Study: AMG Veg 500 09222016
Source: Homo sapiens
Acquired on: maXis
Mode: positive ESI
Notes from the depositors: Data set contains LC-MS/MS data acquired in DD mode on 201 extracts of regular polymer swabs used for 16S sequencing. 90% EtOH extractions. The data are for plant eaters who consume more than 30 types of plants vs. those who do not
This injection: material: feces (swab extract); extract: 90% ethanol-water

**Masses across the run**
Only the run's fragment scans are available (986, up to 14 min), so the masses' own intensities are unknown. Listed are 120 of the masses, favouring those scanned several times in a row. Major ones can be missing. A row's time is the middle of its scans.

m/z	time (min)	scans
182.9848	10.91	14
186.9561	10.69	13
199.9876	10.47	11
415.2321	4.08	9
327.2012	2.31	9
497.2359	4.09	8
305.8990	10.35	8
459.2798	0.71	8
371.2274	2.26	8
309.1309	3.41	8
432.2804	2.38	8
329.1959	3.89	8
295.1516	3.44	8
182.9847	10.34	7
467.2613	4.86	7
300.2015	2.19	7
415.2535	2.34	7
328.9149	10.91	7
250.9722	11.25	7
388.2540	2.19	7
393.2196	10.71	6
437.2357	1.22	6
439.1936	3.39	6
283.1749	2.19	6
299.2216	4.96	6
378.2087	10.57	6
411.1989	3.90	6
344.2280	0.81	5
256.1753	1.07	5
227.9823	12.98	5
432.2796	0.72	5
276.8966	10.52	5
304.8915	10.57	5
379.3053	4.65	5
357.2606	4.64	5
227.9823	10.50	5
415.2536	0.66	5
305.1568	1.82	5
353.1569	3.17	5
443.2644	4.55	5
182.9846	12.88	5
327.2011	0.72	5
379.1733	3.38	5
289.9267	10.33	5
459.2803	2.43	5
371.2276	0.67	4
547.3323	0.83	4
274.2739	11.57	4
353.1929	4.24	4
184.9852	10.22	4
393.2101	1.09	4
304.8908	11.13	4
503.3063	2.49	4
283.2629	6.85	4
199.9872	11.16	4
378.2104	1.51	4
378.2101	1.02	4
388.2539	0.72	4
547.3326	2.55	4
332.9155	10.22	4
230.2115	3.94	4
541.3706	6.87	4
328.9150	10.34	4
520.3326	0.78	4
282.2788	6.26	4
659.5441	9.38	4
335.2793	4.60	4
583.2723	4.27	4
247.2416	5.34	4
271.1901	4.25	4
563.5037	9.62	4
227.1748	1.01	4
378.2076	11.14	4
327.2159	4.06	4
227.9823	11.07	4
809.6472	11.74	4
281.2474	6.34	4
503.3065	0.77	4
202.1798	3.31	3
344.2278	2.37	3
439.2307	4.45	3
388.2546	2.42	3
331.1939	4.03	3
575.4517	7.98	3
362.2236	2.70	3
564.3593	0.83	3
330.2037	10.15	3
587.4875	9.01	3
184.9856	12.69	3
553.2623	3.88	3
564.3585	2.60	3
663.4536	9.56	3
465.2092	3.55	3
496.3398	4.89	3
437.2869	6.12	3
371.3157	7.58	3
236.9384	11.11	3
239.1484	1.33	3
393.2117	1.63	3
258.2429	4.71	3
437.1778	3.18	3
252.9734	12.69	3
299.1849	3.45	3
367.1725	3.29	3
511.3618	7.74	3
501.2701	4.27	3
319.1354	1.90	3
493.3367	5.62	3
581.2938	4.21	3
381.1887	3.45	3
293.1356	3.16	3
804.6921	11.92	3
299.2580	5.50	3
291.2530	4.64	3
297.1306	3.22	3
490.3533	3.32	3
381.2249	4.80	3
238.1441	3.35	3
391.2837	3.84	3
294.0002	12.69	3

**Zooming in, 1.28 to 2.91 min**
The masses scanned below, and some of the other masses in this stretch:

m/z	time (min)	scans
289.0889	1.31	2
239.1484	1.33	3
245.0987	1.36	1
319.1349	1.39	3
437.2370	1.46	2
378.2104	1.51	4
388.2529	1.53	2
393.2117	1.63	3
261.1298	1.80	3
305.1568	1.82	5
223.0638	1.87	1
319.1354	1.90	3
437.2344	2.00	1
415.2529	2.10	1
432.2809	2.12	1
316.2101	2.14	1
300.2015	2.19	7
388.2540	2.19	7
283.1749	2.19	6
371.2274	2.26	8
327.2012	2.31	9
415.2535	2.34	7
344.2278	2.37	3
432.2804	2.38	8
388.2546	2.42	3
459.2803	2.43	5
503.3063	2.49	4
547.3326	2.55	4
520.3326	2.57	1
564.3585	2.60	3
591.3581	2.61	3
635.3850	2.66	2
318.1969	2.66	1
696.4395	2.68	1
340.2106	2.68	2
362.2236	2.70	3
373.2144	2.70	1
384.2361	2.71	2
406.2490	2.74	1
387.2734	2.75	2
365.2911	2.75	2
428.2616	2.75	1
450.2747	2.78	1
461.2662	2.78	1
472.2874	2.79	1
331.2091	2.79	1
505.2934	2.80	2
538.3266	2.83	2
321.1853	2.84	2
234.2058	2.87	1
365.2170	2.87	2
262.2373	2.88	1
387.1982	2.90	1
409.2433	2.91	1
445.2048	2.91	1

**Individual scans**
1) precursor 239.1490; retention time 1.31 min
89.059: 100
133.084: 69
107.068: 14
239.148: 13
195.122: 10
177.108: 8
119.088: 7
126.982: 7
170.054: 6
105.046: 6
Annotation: [M+H]+ of C10H22O6, probably pentaethylene glycol, OCCOCCOCCOCCOCCO. This scan alone may not settle the call. Estimated probability 0.83.
Peaks: 239.148: precursor | 195.122: C8H19O5+ (C2H4O lost) | 89.059: C4H9O2+ (*CCOCCO)
Ranked candidates for C10H22O6 [M+H]+: 83% pentaethylene glycol, OCCOCCOCCOCCOCCO | 17% not listed

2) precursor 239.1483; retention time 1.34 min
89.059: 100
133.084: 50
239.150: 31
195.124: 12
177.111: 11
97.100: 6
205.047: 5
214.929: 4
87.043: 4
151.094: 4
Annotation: [M+H]+ of C10H22O6, probably pentaethylene glycol, OCCOCCOCCOCCOCCO. Estimated probability 0.86. Class: Organooxygen compounds. This scan alone may not settle the call.
Peaks: 239.150: precursor | 177.111: C8H17O4+ (*CCOCCOCCOCCO) | 133.084: C6H13O3+ (*CCOCCOCCO) | 97.100: C7H13+ | 89.059: C4H9O2+ (*CCOCCO)
Ranked candidates for C10H22O6 [M+H]+: 86% pentaethylene glycol, OCCOCCOCCOCCOCCO | 14% not listed

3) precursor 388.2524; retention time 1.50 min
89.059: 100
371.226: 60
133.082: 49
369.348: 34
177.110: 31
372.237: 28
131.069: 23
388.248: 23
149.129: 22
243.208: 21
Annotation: [M+NH4]+ of C16H34O9, probably Octaethylene glycol, OCCOCCOCCOCCOCCOCCOCCOCCO. Some main peaks are unassigned, so the spectrum may be mixed.

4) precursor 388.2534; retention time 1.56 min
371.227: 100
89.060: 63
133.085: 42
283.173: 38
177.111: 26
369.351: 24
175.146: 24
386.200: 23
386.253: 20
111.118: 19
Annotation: [M+NH4]+ of C16H34O9, probably Octaethylene glycol, OCCOCCOCCOCCOCCOCCOCCOCCO.

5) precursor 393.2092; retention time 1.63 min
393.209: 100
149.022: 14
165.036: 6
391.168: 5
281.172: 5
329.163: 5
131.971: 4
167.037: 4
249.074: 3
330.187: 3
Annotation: Tentative composition C16H34NaO9+. Another ion of the same compound would help confirm this.

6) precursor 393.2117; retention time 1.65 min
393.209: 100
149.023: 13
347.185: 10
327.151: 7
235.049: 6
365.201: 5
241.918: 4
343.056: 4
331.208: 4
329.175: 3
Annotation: Unknown.

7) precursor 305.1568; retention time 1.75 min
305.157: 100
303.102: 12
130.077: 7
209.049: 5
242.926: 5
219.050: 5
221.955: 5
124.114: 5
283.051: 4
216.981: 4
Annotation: Tentative composition C12H26NaO7+. Another ion of the same compound would help confirm this.

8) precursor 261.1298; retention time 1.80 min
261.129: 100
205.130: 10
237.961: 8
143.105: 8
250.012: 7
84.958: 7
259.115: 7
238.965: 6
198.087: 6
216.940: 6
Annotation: Tentative composition C10H22NaO6+. Another ion of the same compound would help confirm this.

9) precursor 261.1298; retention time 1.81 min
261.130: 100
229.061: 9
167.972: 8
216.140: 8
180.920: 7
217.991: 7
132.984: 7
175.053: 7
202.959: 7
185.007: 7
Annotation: Tentative composition C10H22NaO6+. Another ion of the same compound would help confirm this.

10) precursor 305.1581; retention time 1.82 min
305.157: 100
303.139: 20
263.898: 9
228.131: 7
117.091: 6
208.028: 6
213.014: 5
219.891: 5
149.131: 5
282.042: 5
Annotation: Low-mass fragments fit 117.091 C6H13O2+.

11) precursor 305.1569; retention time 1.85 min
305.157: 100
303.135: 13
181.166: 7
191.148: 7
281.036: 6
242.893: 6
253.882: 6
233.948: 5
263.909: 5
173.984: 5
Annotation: The ion is C12H26NaO7+. Another ion of the same compound would help confirm this.

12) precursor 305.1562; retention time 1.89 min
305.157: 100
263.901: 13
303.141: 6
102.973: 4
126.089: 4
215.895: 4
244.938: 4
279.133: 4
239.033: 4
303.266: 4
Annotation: Tentative composition C12H26NaO7+. Another ion of the same compound would help confirm this.

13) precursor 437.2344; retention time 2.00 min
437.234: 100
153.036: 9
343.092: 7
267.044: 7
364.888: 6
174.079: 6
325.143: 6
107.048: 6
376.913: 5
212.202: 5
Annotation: Tentative composition C18H38NaO10+. Another ion of the same compound would help confirm this.

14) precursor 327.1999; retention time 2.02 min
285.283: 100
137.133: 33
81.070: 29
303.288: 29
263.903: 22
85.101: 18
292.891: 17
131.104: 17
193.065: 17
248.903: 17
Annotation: Tentative composition C14H31O8+. This scan alone may not settle the call. Some main peaks are unassigned, so the spectrum may be mixed.

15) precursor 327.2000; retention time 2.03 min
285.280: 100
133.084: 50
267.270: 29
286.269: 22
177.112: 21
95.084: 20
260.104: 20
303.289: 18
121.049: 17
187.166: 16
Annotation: Tentative composition C14H31O8+. Some main peaks are unassigned, so the spectrum may be mixed.

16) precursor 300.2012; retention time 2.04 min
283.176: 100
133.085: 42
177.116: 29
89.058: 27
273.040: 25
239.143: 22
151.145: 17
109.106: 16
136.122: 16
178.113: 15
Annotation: Tentative composition C12H30NO7+. This scan alone may not settle the call. Some main peaks are unassigned, so the spectrum may be mixed.

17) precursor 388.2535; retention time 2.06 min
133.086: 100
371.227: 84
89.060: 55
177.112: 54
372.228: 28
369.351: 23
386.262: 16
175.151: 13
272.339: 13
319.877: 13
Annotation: [M+NH4]+ of C16H34O9, probably Octaethylene glycol, OCCOCCOCCOCCOCCOCCOCCOCCO. Estimated probability 0.83.
Peaks: 371.227: C16H35O9+ (NH3 lost) | 177.112: C8H17O4+ (*CCOCCOCCOCCO) | 133.086: C6H13O3+ (*CCOCCOCCO) | 89.060: C4H9O2+ (*CCOCCO)
Ranked candidates for C16H34O9 [M+NH4]+: 83% Octaethylene glycol, OCCOCCOCCOCCOCCOCCOCCOCCO | 17% not listed

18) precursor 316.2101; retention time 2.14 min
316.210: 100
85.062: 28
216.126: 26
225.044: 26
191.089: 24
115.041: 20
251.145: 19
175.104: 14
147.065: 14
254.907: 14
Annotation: No annotation.

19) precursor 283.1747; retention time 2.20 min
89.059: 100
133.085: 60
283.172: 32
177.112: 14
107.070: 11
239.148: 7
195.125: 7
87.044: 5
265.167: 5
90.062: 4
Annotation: [M+H]+ of C12H26O7; best candidate, uncertain: Hexaethylene glycol, OCCOCCOCCOCCOCCOCCO. This scan alone may not settle the call. Estimated probability 0.54.
Peaks: 283.172: precursor | 239.148: C10H23O6+ (C2H4O lost) | 177.112: C8H17O4+ (C4H10O3 lost) | 133.085: C6H13O3+ (C6H14O4 lost) | 107.070: C4H11O3+ (C8H16O4 lost) | 89.059: C4H9O2+ (C8H18O5 lost) | 87.044: C4H7O2+
Ranked candidates for C12H26O7 [M+H]+: 54% Hexaethylene glycol, OCCOCCOCCOCCOCCOCCO | 3% OCCOCCOCCOCCOCCC(O)CO | 43% not listed

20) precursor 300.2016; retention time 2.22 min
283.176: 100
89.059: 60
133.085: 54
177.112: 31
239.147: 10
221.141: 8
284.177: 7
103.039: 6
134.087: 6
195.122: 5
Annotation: Comes out with scan 19, and together they fit one molecule, C12H26O7, as [M+H]+ there and [M+NH4]+ here. That would make the ion C12H30NO7+.

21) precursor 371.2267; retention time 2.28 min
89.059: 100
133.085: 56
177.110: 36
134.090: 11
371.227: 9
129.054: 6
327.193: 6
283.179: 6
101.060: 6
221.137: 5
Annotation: This mass peaks at the same time as that of scan 17, and the two masses fit one molecule, C16H34O9, as [M+NH4]+ there and [M+H]+ here. So this ion is probably C16H35O9+.
Peaks: 371.227: precursor | 221.137: C10H21O5+ (C6H14O4 lost) | 133.085: C6H13O3+ | 129.054: C6H9O3+ | 101.060: C5H9O2+ | 89.059: C4H9O2+

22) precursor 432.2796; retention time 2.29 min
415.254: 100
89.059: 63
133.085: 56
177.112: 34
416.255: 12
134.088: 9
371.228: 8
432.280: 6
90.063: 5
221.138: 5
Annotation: The ion is C18H42NO10+. Another ion of the same compound would help confirm this. Estimated probability 0.96.
Peaks: 432.280: precursor | 221.138: C10H21O5+ | 177.112: C8H17O4+ | 133.085: C6H13O3+ | 89.059: C4H9O2+

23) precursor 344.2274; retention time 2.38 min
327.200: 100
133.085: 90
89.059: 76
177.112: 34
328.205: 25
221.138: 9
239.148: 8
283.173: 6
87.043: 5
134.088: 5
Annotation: [M+NH4]+ of C14H30O8; best candidate, uncertain: heptaethylene glycol, OCCOCCOCCOCCOCCOCCOCCO. Estimated probability 0.57. Class: Organooxygen compounds.
Peaks: 327.200: C14H31O8+ (NH3 lost) | 283.173: C12H27O7+ (C2H7NO lost) | 239.148: C10H23O6+ (C4H11NO2 lost) | 177.112: C8H17O4+ | 133.085: C6H13O3+ | 89.059: C4H9O2+ | 87.043: C4H7O2+
Ranked candidates for C14H30O8 [M+NH4]+: 57% heptaethylene glycol, OCCOCCOCCOCCOCCOCCOCCO | 43% not listed

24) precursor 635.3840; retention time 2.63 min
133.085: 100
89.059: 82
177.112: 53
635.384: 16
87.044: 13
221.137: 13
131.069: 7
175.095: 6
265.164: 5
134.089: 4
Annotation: [M+H]+ of C28H58O15, probably HO-PEG14-OH, OCCOCCOCCOCCOCCOCCOCCOCCOCCOCCOCCOCCOCCOCCO. Estimated probability 0.81. Class: Organooxygen compounds.
Peaks: 635.384: precursor | 265.164: C12H25O6+ (*CCOCCOCCOCCOCCOCCO) | 221.137: C10H21O5+ (*CCOCCOCCOCCOCCO) | 177.112: C8H17O4+ (*CCOCCOCCOCCO) | 175.095: C8H15O4+ | 133.085: C6H13O3+ (*CCOCCOCCO) | 131.069: C6H11O3+ | 89.059: C4H9O2+ (*CCOCCO) | 87.044: C4H7O2+
Ranked candidates for C28H58O15 [M+H]+: 81% HO-PEG14-OH, OCCOCCOCCOCCOCCOCCOCCOCCOCCOCCOCCOCCOCCOCCO | 19% not listed

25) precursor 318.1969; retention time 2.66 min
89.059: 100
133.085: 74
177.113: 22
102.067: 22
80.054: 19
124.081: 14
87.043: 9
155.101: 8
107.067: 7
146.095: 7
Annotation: Low-mass fragments fit 146.095 C10H12N+, 89.059 C4H9O2+, 87.043 C4H7O2+. Often a marker: 89.059 (polyethylene glycol unit); isomers are possible.

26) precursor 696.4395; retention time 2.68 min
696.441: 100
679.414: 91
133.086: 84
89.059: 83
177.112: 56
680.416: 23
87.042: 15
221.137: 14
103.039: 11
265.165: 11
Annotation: Low-mass fragments fit 133.086 C6H13O3+, 103.039 C4H7O3+, 89.059 C4H9O2+. Often a marker: 133.086 (polyethylene glycol unit), 89.059 (polyethylene glycol unit); isomers are possible.

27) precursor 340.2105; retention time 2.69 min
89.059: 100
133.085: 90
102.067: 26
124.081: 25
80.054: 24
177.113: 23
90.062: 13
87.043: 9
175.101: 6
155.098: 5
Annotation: Low-mass fragments fit 133.085 C6H13O3+, 89.059 C4H9O2+, 87.043 C4H7O2+. Often a marker: 133.085 (polyethylene glycol unit), 89.059 (polyethylene glycol unit); isomers are possible. Ranked ion formulas (unconfirmed): C18H30NO5+, score 0.41.

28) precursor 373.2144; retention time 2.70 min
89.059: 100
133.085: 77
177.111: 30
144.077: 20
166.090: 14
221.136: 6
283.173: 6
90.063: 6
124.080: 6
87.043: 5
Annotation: Probably not a sample metabolite as such: magnesium adduct ion, MgC11H33N4O8+. Estimated probability 0.58.

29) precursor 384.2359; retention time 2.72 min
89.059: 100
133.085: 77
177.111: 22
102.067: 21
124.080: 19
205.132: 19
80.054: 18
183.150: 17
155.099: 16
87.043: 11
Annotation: Low-mass fragments fit 89.059 C4H9O2+, 87.043 C4H7O2+. Often a marker: 89.059 (polyethylene glycol unit); isomers are possible. Ranked ion formulas (unconfirmed): C20H34NO6+, score 0.10.

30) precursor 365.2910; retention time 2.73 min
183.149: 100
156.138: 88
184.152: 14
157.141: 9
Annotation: The ion is C20H37N4O2+. Another ion of the same compound would help confirm this.

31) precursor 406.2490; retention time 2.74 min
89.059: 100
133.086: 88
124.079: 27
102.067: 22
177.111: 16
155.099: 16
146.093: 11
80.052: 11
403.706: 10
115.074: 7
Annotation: Low-mass fragments fit 133.086 C6H13O3+, 89.059 C4H9O2+. Often a marker: 133.086 (polyethylene glycol unit), 89.059 (polyethylene glycol unit); isomers are possible.

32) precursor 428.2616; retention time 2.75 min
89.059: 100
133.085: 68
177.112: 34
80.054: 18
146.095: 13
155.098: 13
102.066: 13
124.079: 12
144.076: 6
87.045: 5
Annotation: Tentative composition C22H38NO7+. This scan alone may not settle the call. Estimated probability 0.61.
Peaks: 177.112: C8H17O4+ | 146.095: C10H12N+ | 133.085: C6H13O3+ | 89.059: C4H9O2+

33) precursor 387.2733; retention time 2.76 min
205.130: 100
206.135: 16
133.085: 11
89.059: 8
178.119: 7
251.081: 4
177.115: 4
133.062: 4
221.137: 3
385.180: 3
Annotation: The ion is C20H36N4NaO2+. This scan alone may not settle the call. Estimated probability 0.96.
Peaks: 205.130: C10H18N2NaO+ (C10H18N2O lost) | 178.119: C9H17NNaO+

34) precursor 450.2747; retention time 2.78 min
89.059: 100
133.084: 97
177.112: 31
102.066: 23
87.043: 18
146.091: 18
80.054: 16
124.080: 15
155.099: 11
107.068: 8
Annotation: Low-mass fragments fit 146.091 C5H12N3O2+, 89.059 C4H9O2+, 87.043 C4H7O2+. Often a marker: 89.059 (polyethylene glycol unit); isomers are possible.

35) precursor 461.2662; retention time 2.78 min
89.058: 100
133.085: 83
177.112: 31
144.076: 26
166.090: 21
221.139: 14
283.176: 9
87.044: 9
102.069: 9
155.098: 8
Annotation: Low-mass fragments fit 133.085 C6H13O3+, 89.058 C4H9O2+, 87.044 C4H7O2+. Often a marker: 133.085 (polyethylene glycol unit), 89.058 (polyethylene glycol unit); isomers are possible.

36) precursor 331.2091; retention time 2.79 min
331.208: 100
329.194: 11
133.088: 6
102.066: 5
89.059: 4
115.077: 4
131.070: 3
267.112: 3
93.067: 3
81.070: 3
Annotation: Low-mass fragments fit 89.059 C4H9O2+, 81.070 C6H9+. Often a marker: 89.059 (polyethylene glycol unit); isomers are possible.

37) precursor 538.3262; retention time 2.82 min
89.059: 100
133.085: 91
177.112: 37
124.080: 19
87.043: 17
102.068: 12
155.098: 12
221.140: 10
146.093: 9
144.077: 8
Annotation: Low-mass fragments fit 133.085 C6H13O3+, 89.059 C4H9O2+, 87.043 C4H7O2+. Often a marker: 133.085 (polyethylene glycol unit), 89.059 (polyethylene glycol unit); isomers are possible.

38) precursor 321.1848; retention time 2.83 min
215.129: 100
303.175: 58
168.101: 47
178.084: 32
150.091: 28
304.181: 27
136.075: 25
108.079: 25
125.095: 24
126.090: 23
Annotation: Low-mass fragments fit 108.079 C7H10N+.

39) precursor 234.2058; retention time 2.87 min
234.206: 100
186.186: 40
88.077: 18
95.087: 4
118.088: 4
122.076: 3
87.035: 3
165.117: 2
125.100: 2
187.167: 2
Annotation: Tentative composition C12H28NO3+. The call may need more than this one scan.

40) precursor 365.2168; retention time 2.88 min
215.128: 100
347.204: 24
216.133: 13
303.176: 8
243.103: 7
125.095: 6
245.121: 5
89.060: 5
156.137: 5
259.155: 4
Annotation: The ion is C17H33O8+. This scan alone may not settle the call.

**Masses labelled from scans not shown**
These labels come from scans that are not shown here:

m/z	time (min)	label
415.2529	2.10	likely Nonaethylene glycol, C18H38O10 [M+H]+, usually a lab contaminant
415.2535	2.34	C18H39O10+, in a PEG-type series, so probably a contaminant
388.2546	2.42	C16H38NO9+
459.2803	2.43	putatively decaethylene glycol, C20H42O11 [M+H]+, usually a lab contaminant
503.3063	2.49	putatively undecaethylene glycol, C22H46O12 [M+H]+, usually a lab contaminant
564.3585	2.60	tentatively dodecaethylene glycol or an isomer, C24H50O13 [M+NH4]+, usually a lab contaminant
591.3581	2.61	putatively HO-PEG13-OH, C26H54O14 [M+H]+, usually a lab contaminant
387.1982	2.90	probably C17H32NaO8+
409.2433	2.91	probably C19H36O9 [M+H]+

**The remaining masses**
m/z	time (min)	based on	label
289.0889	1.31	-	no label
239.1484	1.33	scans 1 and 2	likely pentaethylene glycol, C10H22O6 [M+H]+, usually a lab contaminant
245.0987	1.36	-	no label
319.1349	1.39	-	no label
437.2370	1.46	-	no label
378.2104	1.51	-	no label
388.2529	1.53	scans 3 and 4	likely Octaethylene glycol, C16H34O9 [M+NH4]+ (the spectrum may be mixed), usually a lab contaminant
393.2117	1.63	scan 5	tentatively C16H34NaO9+
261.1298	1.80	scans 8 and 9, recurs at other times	tentatively C10H22NaO6+ (perhaps background, or a peak's tail)
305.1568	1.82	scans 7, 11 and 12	tentatively C12H26NaO7+
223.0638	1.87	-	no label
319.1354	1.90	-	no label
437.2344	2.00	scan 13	tentatively C18H38NaO10+
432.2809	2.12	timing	probably [M+NH4]+ of the molecule that gives 415.2529 (likely Nonaethylene glycol), usually a lab contaminant
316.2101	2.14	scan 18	no label
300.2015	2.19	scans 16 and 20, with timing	probably [M+NH4]+ of the molecule that gives 283.1749 (tentatively Hexaethylene glycol), usually a lab contaminant
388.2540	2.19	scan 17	likely Octaethylene glycol, C16H34O9 [M+NH4]+, usually a lab contaminant
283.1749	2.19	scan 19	tentatively Hexaethylene glycol, C12H26O7 [M+H]+, usually a lab contaminant
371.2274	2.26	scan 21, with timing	probably [M+H]+ of the molecule that gives 388.2540 (likely Octaethylene glycol), usually a lab contaminant
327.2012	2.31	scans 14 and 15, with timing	probably [M+H]+ of the molecule that gives 344.2278 (tentatively heptaethylene glycol), usually a lab contaminant
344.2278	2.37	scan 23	tentatively heptaethylene glycol, C14H30O8 [M+NH4]+, usually a lab contaminant
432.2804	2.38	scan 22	probably C18H42NO10+
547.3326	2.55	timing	probably [M+H]+ of the molecule that gives 564.3585 (tentatively dodecaethylene glycol or an isomer), usually a lab contaminant
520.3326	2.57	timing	probably [M+NH4]+ of the molecule that gives 503.3063 (putatively undecaethylene glycol), usually a lab contaminant
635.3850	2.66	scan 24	likely HO-PEG14-OH, C28H58O15 [M+H]+, usually a lab contaminant
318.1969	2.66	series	probably an ethoxylated polymer, in a series 44.026 Da apart in neutral mass
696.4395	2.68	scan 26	no label
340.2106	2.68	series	probably an ethoxylated polymer, in a series 44.026 Da apart in neutral mass
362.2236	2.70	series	probably an ethoxylated polymer, in a series 44.026 Da apart in neutral mass
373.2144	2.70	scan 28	probably a magnesium adduct ion
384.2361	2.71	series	probably an ethoxylated polymer, in a series 44.026 Da apart in neutral mass
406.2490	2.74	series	probably an ethoxylated polymer, in a series 44.026 Da apart in neutral mass
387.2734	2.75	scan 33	probably C20H36N4NaO2+
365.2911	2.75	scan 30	probably C20H37N4O2+
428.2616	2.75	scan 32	tentatively C22H38NO7+, in a PEG-type series, so probably a contaminant
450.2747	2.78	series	probably an ethoxylated polymer, in a series 44.026 Da apart in neutral mass
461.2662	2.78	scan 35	no label
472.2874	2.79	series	probably an ethoxylated polymer, in a series 44.026 Da apart in neutral mass
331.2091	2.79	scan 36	no label
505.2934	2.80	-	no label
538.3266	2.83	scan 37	no label
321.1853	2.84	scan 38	no label
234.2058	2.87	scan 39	tentatively C12H28NO3+
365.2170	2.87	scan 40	probably C17H33O8+
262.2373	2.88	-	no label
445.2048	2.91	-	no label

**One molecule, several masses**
- At 2.10 min, 2 masses probably come from one molecule, likely Nonaethylene glycol (C18H38O10), usually a lab contaminant: 415.2529 [M+H]+ and 432.2809 [M+NH4]+.
- At 2.19 min, 2 masses probably come from one molecule, likely Octaethylene glycol (C16H34O9), usually a lab contaminant: 388.2540 [M+NH4]+ and 371.2274 [M+H]+.
- At 2.19 min, 2 masses probably come from one molecule, tentatively Hexaethylene glycol (C12H26O7), usually a lab contaminant: 283.1749 [M+H]+ and 300.2015 [M+NH4]+.
- At 2.37 min, 2 masses probably come from one molecule, tentatively heptaethylene glycol (C14H30O8), usually a lab contaminant: 344.2278 [M+NH4]+ and 327.2012 [M+H]+.
- At 2.49 min, 2 masses probably come from one molecule, putatively undecaethylene glycol (C22H46O12), usually a lab contaminant: 503.3063 [M+H]+ and 520.3326 [M+NH4]+.
- At 2.60 min, 2 masses probably come from one molecule, tentatively dodecaethylene glycol or an isomer (C24H50O13), usually a lab contaminant: 564.3585 [M+NH4]+ and 547.3326 [M+H]+.